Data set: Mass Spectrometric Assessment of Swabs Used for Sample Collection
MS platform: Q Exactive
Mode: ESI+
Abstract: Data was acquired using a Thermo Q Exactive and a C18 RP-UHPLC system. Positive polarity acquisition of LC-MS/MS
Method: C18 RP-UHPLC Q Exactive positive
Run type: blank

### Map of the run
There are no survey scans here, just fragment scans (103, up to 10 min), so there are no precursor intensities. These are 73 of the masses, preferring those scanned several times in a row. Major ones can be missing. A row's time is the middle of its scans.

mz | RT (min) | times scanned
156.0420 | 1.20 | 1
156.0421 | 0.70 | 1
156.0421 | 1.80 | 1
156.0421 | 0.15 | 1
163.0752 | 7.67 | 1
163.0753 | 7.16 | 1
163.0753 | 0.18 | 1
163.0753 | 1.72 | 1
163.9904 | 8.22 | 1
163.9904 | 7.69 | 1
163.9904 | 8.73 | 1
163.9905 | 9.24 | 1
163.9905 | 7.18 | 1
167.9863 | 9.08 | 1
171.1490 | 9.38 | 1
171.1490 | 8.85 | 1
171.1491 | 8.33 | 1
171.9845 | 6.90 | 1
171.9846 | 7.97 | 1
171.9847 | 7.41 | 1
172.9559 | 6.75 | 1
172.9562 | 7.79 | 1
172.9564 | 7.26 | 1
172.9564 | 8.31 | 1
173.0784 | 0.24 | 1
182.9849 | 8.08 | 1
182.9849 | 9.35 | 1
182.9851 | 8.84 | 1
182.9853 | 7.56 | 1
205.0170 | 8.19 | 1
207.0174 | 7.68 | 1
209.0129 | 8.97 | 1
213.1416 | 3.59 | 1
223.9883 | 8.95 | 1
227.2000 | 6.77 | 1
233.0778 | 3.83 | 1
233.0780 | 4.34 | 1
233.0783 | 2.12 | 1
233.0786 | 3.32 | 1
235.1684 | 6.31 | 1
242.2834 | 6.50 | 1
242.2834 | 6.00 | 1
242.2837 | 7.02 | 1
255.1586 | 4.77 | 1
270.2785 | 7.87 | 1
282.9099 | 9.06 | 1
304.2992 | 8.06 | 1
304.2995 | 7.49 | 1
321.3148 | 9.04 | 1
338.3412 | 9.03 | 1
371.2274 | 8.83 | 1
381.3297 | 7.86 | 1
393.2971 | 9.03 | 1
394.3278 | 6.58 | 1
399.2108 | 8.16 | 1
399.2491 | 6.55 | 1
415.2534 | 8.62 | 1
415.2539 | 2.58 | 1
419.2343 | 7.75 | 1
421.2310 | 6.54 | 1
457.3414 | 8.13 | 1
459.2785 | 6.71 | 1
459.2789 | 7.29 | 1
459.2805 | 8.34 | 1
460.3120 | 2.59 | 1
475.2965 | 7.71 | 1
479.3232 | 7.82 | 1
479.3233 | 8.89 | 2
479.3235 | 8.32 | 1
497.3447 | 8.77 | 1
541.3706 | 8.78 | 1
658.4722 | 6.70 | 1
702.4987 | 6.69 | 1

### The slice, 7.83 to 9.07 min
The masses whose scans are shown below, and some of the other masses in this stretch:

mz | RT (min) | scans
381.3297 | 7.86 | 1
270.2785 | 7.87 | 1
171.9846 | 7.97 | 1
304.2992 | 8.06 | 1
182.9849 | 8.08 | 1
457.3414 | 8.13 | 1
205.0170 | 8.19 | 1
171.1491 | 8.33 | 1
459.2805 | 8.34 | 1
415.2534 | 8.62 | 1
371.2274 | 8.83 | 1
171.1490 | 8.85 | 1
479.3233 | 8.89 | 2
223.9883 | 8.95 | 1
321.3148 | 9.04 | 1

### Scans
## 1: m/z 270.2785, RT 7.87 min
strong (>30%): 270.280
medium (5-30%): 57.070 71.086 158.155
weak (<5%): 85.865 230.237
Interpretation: Fragment formulas: 158.155 C9H20NO+, 71.086 C5H11+, 57.070 C4H9+. Likely formula C17H35NO ([M+H]+, ion C17H36NO+). Estimated probability 0.97.
Chance of each structure for C17H35NO [M+H]+:
  N,N-bis(2-ethylhexyl)formamide, CCCCC(CC)CN(C=O)CC(CC)CCCC (0.28)
  N,N-dioctylformamide, CCCCCCCCN(C=O)CCCCCCCC (0.06)
  N-octylnonanamide, CCCCCCCCNC(=O)CCCCCCCC (0.04)
  none of these (0.62)

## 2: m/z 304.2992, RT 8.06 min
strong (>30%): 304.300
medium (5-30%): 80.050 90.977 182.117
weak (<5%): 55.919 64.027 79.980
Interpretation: The ion is C21H38N+. Estimated probability 0.99.

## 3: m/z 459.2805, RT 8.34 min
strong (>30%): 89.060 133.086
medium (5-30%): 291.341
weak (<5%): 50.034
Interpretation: Fragments: 133.086 C6H13O3+, 89.060 C4H9O2+. [M+H]+ of C20H42O11: decaethylene glycol, OCCOCCOCCOCCOCCOCCOCCOCCOCCOCCO. Estimated probability 0.91.
Chance of each structure for C20H42O11 [M+H]+:
  decaethylene glycol, OCCOCCOCCOCCOCCOCCOCCOCCOCCOCCO (0.91)
  none of these (0.09)

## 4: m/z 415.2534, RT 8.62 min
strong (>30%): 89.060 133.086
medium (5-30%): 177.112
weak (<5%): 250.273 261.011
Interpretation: Assigned ions: 133.086 C6H13O3+, 89.060 C4H9O2+. [M+H]+ of C18H38O10: Nonaethylene glycol, OCCOCCOCCOCCOCCOCCOCCOCCOCCO, or an isomer much like it. Estimated probability 0.92. Likely class: Organooxygen compounds.
Chance of each structure for C18H38O10 [M+H]+:
  Nonaethylene glycol, OCCOCCOCCOCCOCCOCCOCCOCCOCCO (0.46)
  none of these (0.54)

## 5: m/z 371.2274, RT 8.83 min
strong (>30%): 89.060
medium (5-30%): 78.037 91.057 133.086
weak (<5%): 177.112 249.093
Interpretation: Peaks explained: 133.086 C6H13O3+, 89.060 C4H9O2+. [M+H]+ of C16H34O9: Octaethylene glycol, OCCOCCOCCOCCOCCOCCOCCOCCO, or an isomer much like it. Estimated probability 0.91. Likely class: Organooxygen compounds.
Chance of each structure for C16H34O9 [M+H]+:
  Octaethylene glycol, OCCOCCOCCOCCOCCOCCOCCOCCO (0.45)
  none of these (0.55)

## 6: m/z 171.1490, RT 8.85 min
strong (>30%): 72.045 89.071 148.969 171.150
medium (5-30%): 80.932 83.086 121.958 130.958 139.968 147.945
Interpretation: Peaks explained: 89.071 C3H9N2O+, 72.045 C3H6NO+. Likely formula C9H18N2O ([M+H]+, ion C9H19N2O+). Estimated probability 0.92.
Chance of each structure for C9H18N2O [M+H]+:
  3-Cyclohexyl-1,1-dimethylurea, CN(C)C(=O)NC1CCCCC1 (0.30)
  none of these (0.70)

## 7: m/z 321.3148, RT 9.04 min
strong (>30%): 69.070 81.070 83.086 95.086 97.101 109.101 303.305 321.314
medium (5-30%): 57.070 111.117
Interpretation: Fragments: 95.086 C7H11+, 83.086 C6H11+, 69.070 C5H9+. The ion is C22H41O+. Estimated probability 1.00. Likely class: Fatty Acyls.

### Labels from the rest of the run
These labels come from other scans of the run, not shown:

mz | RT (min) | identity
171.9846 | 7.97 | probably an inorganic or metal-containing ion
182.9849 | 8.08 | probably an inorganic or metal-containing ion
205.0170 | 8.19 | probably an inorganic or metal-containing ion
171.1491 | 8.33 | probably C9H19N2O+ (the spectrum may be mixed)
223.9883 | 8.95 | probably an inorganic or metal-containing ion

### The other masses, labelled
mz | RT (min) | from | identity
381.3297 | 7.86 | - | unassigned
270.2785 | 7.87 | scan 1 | probably C17H35NO [M+H]+
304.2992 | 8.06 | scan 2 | C21H38N+
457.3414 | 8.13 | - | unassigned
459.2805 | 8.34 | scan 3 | decaethylene glycol, C20H42O11 [M+H]+, usually a lab contaminant
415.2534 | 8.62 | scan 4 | Nonaethylene glycol or an isomer, C18H38O10 [M+H]+, usually a lab contaminant
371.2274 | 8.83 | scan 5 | Octaethylene glycol or an isomer, C16H34O9 [M+H]+, usually a lab contaminant
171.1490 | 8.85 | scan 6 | probably C9H18N2O [M+H]+
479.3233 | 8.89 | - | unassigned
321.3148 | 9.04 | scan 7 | C22H41O+